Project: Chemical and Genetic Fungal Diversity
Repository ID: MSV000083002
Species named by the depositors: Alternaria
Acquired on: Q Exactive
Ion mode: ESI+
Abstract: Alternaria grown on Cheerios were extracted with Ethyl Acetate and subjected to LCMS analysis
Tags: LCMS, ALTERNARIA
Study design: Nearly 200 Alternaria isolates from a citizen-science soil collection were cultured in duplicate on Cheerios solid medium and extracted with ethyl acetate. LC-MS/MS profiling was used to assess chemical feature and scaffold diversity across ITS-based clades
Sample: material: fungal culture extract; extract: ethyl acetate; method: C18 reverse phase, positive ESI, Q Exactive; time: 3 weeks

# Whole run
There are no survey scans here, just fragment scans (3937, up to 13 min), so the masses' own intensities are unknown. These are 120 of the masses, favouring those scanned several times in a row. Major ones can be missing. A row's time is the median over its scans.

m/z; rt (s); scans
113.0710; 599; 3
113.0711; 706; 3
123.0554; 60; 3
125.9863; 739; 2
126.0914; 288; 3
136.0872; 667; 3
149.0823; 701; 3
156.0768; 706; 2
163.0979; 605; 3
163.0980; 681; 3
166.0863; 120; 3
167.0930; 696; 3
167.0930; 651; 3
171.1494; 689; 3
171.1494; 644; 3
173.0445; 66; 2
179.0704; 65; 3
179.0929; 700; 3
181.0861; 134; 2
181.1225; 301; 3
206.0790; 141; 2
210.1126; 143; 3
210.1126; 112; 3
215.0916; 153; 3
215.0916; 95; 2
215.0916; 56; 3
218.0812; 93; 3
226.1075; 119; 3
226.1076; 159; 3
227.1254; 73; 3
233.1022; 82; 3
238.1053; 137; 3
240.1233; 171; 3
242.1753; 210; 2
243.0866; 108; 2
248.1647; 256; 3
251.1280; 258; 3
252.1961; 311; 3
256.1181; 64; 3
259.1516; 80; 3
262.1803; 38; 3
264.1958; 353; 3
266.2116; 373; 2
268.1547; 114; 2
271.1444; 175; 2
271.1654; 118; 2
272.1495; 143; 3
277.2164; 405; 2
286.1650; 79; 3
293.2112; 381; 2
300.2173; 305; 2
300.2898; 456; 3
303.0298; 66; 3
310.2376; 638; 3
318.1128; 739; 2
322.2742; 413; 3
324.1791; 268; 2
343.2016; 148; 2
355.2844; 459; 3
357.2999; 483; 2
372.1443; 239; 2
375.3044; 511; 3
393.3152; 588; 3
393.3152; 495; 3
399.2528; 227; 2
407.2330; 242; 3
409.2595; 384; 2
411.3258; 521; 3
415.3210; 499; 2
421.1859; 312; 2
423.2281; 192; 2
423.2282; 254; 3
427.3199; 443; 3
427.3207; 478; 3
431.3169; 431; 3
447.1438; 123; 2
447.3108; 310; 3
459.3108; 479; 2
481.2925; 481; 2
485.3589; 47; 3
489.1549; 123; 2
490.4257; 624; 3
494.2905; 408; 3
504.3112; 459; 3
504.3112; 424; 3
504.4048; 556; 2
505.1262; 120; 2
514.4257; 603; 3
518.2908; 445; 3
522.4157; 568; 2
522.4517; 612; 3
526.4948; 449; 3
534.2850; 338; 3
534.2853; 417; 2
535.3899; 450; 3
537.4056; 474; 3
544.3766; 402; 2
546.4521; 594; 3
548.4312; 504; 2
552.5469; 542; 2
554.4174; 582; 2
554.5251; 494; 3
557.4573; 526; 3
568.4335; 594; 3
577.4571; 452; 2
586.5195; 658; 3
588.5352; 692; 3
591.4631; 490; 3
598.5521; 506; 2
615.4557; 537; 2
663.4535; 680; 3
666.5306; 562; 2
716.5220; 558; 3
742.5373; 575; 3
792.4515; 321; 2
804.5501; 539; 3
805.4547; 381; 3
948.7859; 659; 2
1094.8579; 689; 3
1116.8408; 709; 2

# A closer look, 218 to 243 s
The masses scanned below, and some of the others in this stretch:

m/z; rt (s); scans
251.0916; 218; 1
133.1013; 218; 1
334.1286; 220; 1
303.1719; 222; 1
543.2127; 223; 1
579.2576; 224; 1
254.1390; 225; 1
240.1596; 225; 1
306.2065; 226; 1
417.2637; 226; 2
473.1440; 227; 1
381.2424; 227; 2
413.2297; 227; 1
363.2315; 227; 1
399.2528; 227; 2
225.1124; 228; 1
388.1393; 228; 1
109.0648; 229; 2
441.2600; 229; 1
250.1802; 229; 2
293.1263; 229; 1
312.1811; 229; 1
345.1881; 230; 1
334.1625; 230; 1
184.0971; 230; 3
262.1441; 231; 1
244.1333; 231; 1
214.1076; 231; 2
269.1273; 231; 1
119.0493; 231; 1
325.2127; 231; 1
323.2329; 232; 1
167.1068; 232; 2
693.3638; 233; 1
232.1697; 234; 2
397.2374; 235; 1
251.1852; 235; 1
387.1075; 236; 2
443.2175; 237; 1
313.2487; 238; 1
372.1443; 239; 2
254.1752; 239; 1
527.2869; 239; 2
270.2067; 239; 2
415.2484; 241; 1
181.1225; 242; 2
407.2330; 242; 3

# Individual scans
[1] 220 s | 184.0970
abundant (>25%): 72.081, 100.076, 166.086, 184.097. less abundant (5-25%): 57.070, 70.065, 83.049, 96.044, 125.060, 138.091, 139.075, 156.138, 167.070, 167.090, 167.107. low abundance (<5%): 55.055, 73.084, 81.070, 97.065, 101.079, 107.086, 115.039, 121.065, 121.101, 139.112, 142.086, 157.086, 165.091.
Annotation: Likely formula C9H13NO3 ([M+H]+, ion C9H14NO3+).
Peaks:
  184.097: C9H14NO3+ (precursor)
  167.070: C9H11O3+ (NH3 lost)
  166.086: C9H12NO2+ (H2O lost)
  139.075: C8H11O2+ (CH3NO lost)
  138.091: C8H12NO+ (CH2O2 lost)
  125.060: C7H9O2+ (C2H5NO lost)
  115.039: C5H7O3+ (C4H7N lost)
  100.076: C5H10NO+ (C4H4O2 lost)
  96.044: C5H6NO+ (C4H8O2 lost)
  83.049: C5H7O+
  72.081: C4H10N+
  70.065: C4H8N+
  57.070: C4H9+
Ranked candidates for C9H13NO3 [M+H]+:
  3-Aipta, CC(=O)C1=C(O)C(C(C)C)NC1=O, p=0.24
  5-ethyl-3-(1-hydroxyethylidene)piperidine-2,4-dione, CCC1CNC(=O)C(=C(C)O)C1=O, p=0.09
  none of these, p=0.67

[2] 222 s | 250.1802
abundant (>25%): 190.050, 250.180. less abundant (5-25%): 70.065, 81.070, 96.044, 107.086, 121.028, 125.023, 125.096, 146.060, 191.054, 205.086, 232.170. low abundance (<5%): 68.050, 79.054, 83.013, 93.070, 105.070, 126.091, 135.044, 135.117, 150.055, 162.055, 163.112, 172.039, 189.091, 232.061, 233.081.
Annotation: Likely formula C15H23NO2 ([M+H]+, ion C15H24NO2+). Some main peaks are unassigned, so the spectrum may be mixed.

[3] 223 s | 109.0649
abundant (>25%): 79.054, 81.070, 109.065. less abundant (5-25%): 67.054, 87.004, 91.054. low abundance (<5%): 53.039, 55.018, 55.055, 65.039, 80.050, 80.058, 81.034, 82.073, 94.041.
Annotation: The ion is C7H9O+. Possibly formed in the source.
Peaks:
  109.065: C7H9O+ (precursor)
  91.054: C7H7+ (H2O lost)
  81.070: C6H9+ (CO lost)
  79.054: C6H7+ (CH2O lost)
  67.054: C5H7+ (C2H2O lost)
  53.039: C4H5+ (C3H4O lost)

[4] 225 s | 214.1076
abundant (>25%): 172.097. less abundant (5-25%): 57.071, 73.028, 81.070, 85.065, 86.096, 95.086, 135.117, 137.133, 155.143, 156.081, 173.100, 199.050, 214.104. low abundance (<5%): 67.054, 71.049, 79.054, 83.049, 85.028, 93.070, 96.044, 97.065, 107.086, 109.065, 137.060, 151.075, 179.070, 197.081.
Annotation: The ion is C10H16NO4+.
Peaks:
  172.097: C8H14NO3+ (C2H2O lost)
  95.086: C7H11+
  86.096: C5H12N+
  85.065: C5H9O+
  81.070: C6H9+
  73.028: C3H5O2+
  67.054: C5H7+
  57.071: C4H9+

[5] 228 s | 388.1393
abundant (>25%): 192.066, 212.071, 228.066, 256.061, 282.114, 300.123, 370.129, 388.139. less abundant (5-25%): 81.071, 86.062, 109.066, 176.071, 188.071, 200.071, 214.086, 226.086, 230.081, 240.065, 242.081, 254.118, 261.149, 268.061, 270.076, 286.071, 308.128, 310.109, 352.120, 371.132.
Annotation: Likely formula C20H21NO7 ([M+H]+, ion C20H22NO7+).
Peaks:
  388.139: C20H22NO7+ (precursor)
  370.129: C20H20NO6+ (H2O lost)
  310.109: C18H16NO4+ (C2H6O3 lost)
  308.128: C19H18NO3+ (CH4O4 lost)
  300.123: C17H18NO4+ (C3H4O3 lost)
  286.071: C15H12NO5+
  270.076: C15H12NO4+
  268.061: C15H10NO4+
  256.061: C14H10NO4+
  254.118: C16H16NO2+
  242.081: C14H12NO3+
  240.065: C14H10NO3+
  230.081: C13H12NO3+
  228.066: C13H10NO3+
  226.086: C14H12NO2+
  214.086: C13H12NO2+
  212.071: C13H10NO2+
  200.071: C12H10NO2+
  192.066: C10H10NO3+
  188.071: C11H10NO2+
  176.071: C10H10NO2+

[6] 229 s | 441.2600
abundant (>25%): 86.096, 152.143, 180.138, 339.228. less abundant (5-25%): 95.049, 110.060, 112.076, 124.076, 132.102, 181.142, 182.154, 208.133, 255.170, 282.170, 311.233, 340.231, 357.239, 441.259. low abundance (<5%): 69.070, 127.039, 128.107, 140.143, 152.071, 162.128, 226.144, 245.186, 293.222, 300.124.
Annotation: Ranked ion formulas (unconfirmed): C22H37N2O7+, score 0.64. Under C22H37N2O7+: assigned ions: 357.239 C18H33N2O5+, 339.228 C18H31N2O4+, 311.233 C17H31N2O3+, 293.222 C17H29N2O2+, 282.170 C15H24NO4+, 255.170 C13H23N2O3+, 245.186 C12H25N2O3+, 226.144 C12H20NO3+, 208.133 C12H18NO2+, 182.154 C11H20NO+, 180.138 C11H18NO+, 152.143 C10H18N+, 152.071 C8H10NO2+, 132.102 C6H14NO2+, 127.039 C6H7O3+, 124.076 C7H10NO+, 112.076 C6H10NO+, 110.060 C6H8NO+, 95.049 C6H7O+, 86.096 C5H12N+, 69.070 C5H9+.

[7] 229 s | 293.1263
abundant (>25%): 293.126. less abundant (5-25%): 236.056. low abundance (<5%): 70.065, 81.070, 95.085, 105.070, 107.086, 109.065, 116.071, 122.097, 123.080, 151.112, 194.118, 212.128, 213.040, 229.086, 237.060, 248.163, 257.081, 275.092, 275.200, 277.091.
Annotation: Tentatively Quinolactacin A, CCC(C)C1N=C(O)c2c1n(C)c1ccccc1c2=O (C16H18N2O2, [M+Na]+). Likely class: Quinolines and derivatives.
Peaks:
  293.126: C16H18N2NaO2+ (precursor)
  236.056: C12H9N2NaO2+•
  194.118: C11H16NO2+ (C5H2NNa lost)
  123.080: C8H11O+
  122.097: C8H12N+
  116.071: C5H10NO2+
  109.065: C7H9O+
  95.085: C7H11+
  70.065: C4H8N+
Ranked candidates for C16H18N2O2 [M+Na]+:
  Quinolactacin A, CCC(C)C1N=C(O)c2c1n(C)c1ccccc1c2=O, p=0.56
  Quinolactacin E, CC(C)CC1NC(=O)c2c1n(C)c1ccccc1c2=O, p=0.09
  none of these, p=0.35

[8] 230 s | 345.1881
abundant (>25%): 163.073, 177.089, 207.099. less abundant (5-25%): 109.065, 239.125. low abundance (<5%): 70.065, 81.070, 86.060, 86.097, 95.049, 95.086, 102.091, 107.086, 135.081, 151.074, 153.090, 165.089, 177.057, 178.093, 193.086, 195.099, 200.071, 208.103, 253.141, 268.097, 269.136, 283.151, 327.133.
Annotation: Ion formula probably C15H30NaO7+. Another ion of the same compound would help confirm this.
Peaks:
  269.136: C12H22NaO5+ (C3H8O2 lost)
  239.125: C11H20NaO4+
  153.090: C9H13O2+
  109.065: C7H9O+
  81.070: C6H9+

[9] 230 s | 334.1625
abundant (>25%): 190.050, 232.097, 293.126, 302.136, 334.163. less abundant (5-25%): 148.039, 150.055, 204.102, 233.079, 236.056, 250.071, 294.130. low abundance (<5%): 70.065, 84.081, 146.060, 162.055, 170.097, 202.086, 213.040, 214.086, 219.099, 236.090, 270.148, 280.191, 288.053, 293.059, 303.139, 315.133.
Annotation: Ion formula probably C16H25NNaO5+. Another ion of the same compound would help confirm this.
Peaks:
  334.163: C16H25NNaO5+ (precursor)
  302.136: C15H21NNaO4+ (CH4O lost)
  236.090: C10H15NNaO4+ (C6H10O lost)
  233.079: C11H14NaO4+
  232.097: C13H14NO3+
  219.099: C11H16NaO3+
  214.086: C13H12NO2+
  204.102: C12H14NO2+
  170.097: C12H12N+
  162.055: C9H8NO2+
  150.055: C8H8NO2+
  148.039: C8H6NO2+
  146.060: C9H8NO+
  84.081: C5H10N+
  70.065: C4H8N+

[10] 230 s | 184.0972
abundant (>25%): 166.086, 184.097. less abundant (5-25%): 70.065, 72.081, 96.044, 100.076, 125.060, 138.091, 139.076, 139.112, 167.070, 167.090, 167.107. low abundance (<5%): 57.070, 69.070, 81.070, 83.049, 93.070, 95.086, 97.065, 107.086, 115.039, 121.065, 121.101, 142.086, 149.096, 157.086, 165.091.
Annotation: The ion is C9H14NO3+.
Peaks:
  184.097: C9H14NO3+ (precursor)
  167.070: C9H11O3+ (NH3 lost)
  166.086: C9H12NO2+ (H2O lost)
  139.076: C8H11O2+ (CH3NO lost)
  138.091: C8H12NO+ (CH2O2 lost)
  125.060: C7H9O2+ (C2H5NO lost)
  115.039: C5H7O3+ (C4H7N lost)
  107.086: C8H11+ (CH3NO3 lost)
  100.076: C5H10NO+ (C4H4O2 lost)
  96.044: C5H6NO+ (C4H8O2 lost)
  72.081: C4H10N+
  70.065: C4H8N+

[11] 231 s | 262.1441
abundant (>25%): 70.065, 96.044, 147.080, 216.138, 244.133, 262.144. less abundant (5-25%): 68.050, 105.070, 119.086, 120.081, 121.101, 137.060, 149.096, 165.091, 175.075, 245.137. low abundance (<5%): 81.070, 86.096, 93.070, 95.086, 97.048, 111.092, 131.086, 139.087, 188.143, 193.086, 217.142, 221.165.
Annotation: The ion is C15H20NO3+.
Peaks:
  262.144: C15H20NO3+ (precursor)
  244.133: C15H18NO2+ (H2O lost)
  216.138: C14H18NO+ (CH2O2 lost)
  193.086: C11H13O3+ (C4H7N lost)
  175.075: C11H11O2+ (C4H9NO lost)
  165.091: C10H13O2+ (C5H7NO lost)
  149.096: C10H13O+
  147.080: C10H11O+
  137.060: C8H9O2+
  121.101: C9H13+
  120.081: C8H10N+
  119.086: C9H11+
  105.070: C8H9+
  96.044: C5H6NO+
  86.096: C5H12N+
  70.065: C4H8N+
  68.050: C4H6N+

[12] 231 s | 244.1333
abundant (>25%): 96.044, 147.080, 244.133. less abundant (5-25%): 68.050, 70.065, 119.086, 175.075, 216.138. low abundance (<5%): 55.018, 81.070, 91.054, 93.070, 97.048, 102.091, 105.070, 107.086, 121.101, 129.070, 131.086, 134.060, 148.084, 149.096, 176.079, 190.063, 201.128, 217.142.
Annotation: The ion is C15H18NO2+.
Peaks:
  244.133: C15H18NO2+ (precursor)
  216.138: C14H18NO+ (CO lost)
  175.075: C11H11O2+ (C4H7N lost)
  149.096: C10H13O+ (C5H5NO lost)
  147.080: C10H11O+ (C5H7NO lost)
  121.101: C9H13+
  119.086: C9H11+
  105.070: C8H9+
  96.044: C5H6NO+
  93.070: C7H9+
  70.065: C4H8N+
  68.050: C4H6N+

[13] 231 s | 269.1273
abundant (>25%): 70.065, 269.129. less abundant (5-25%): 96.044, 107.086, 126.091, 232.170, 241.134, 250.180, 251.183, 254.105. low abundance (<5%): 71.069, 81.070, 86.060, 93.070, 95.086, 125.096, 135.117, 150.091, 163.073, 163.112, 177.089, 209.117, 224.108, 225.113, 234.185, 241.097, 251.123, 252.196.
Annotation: Small ions: 163.112 C11H15O+, 150.091 C9H12NO+, 135.117 C10H15+, 126.091 C7H12NO+, 125.096 C8H13O+, 107.086 C8H11+, 96.044 C5H6NO+, 95.086 C7H11+, 93.070 C7H9+, 86.060 C4H8NO+, 81.070 C6H9+, 70.065 C4H8N+.

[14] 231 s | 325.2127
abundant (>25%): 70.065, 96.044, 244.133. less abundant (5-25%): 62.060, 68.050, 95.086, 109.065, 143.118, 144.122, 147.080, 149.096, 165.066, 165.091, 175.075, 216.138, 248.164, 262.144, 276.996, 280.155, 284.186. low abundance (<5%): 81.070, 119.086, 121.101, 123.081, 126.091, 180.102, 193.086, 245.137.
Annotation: Ion formula probably C17H29N2O4+. Another ion of the same compound would help confirm this.
Peaks:
  284.186: C15H26NO4+ (C2H3N lost)
  280.155: C15H22NO4+ (C2H7N lost)
  262.144: C15H20NO3+
  248.164: C15H22NO2+ (C2H7NO2 lost)
  244.133: C15H18NO2+
  216.138: C14H18NO+
  175.075: C11H11O2+
  165.091: C10H13O2+
  165.066: C8H9N2O2+
  149.096: C10H13O+
  147.080: C10H11O+
  143.118: C7H15N2O+
  119.086: C9H11+
  109.065: C7H9O+
  96.044: C5H6NO+
  95.086: C7H11+
  81.070: C6H9+
  70.065: C4H8N+
  68.050: C4H6N+
  62.060: C2H8NO+

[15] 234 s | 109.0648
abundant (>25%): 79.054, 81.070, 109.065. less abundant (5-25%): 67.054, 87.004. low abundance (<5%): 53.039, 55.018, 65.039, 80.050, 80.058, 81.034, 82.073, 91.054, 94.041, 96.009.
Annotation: The ion is C7H9O+. Possibly formed in the source.
Peaks:
  109.065: C7H9O+ (precursor)
  91.054: C7H7+ (H2O lost)
  81.070: C6H9+ (CO lost)
  79.054: C6H7+ (CH2O lost)
  67.054: C5H7+ (C2H2O lost)
  55.018: C3H3O+ (C4H6 lost)
  53.039: C4H5+ (C3H4O lost)

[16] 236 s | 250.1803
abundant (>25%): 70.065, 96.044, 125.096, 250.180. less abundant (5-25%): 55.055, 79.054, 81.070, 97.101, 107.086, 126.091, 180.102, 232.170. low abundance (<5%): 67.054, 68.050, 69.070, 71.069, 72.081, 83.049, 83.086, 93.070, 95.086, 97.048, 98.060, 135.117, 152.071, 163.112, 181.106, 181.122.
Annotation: The ion is C15H24NO2+. Likely class: Organooxygen compounds.
Peaks:
  250.180: C15H24NO2+ (precursor)
  232.170: C15H22NO+ (H2O lost)
  180.102: C10H14NO2+ (C5H10 lost)
  152.071: C8H10NO2+ (C7H14 lost)
  126.091: C7H12NO+
  125.096: C8H13O+
  107.086: C8H11+
  97.101: C7H13+
  96.044: C5H6NO+
  81.070: C6H9+
  79.054: C6H7+
  70.065: C4H8N+
  67.054: C5H7+
  55.055: C4H7+

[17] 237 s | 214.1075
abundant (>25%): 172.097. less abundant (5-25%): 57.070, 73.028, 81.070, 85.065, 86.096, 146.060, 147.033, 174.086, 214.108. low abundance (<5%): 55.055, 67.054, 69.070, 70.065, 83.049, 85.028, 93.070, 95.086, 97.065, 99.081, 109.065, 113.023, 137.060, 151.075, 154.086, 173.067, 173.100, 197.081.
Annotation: The ion is C10H16NO4+.
Peaks:
  214.108: C10H16NO4+ (precursor)
  172.097: C8H14NO3+ (C2H2O lost)
  146.060: C9H8NO+
  86.096: C5H12N+
  85.065: C5H9O+
  81.070: C6H9+
  73.028: C3H5O2+
  67.054: C5H7+
  57.070: C4H9+

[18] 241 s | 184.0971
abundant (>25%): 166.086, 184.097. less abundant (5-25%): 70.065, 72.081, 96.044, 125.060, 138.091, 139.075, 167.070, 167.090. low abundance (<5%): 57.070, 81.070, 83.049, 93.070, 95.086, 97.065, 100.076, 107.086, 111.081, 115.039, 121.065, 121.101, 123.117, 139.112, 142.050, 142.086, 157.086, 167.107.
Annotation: Likely formula C9H13NO3 ([M+H]+, ion C9H14NO3+).
Peaks:
  184.097: C9H14NO3+ (precursor)
  167.070: C9H11O3+ (NH3 lost)
  166.086: C9H12NO2+ (H2O lost)
  139.075: C8H11O2+ (CH3NO lost)
  138.091: C8H12NO+ (CH2O2 lost)
  125.060: C7H9O2+ (C2H5NO lost)
  115.039: C5H7O3+ (C4H7N lost)
  100.076: C5H10NO+ (C4H4O2 lost)
  96.044: C5H6NO+ (C4H8O2 lost)
  72.081: C4H10N+
  70.065: C4H8N+
Ranked candidates for C9H13NO3 [M+H]+:
  3-Aipta, CC(=O)C1=C(O)C(C(C)C)NC1=O, p=0.16
  none of these, p=0.84

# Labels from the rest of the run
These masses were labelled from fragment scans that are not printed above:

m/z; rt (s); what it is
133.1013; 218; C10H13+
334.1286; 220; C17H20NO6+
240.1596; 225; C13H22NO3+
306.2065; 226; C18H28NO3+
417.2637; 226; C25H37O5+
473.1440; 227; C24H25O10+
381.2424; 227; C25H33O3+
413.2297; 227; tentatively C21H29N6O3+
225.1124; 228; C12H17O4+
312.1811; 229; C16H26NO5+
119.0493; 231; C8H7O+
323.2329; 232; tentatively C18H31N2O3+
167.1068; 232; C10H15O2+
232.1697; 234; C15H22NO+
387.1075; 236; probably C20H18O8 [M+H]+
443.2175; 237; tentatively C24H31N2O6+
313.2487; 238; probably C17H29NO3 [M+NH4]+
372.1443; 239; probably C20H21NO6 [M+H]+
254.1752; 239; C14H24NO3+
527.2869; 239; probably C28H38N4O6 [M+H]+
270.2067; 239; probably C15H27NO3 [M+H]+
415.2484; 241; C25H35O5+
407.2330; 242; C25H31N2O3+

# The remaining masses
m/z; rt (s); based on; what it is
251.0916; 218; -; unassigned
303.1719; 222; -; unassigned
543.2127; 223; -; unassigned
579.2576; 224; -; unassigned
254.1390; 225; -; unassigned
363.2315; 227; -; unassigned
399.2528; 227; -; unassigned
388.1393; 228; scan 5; probably C20H21NO7 [M+H]+
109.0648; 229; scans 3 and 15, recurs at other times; C7H9O+ (perhaps background, or a peak's tail)
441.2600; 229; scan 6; unassigned
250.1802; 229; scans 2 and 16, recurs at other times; probably C15H23NO2 [M+H]+ (the spectrum may be mixed) (perhaps background, or a peak's tail)
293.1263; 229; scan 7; tentatively Quinolactacin A, C16H18N2O2 [M+Na]+
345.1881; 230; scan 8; tentatively C15H30NaO7+
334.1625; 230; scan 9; tentatively C16H25NNaO5+
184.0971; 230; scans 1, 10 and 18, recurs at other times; probably C9H13NO3 [M+H]+ (perhaps background, or a peak's tail)
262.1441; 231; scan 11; C15H20NO3+
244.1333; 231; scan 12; C15H18NO2+
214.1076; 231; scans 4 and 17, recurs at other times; C10H16NO4+ (perhaps background, or a peak's tail)
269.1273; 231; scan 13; unassigned
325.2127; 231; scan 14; tentatively C17H29N2O4+
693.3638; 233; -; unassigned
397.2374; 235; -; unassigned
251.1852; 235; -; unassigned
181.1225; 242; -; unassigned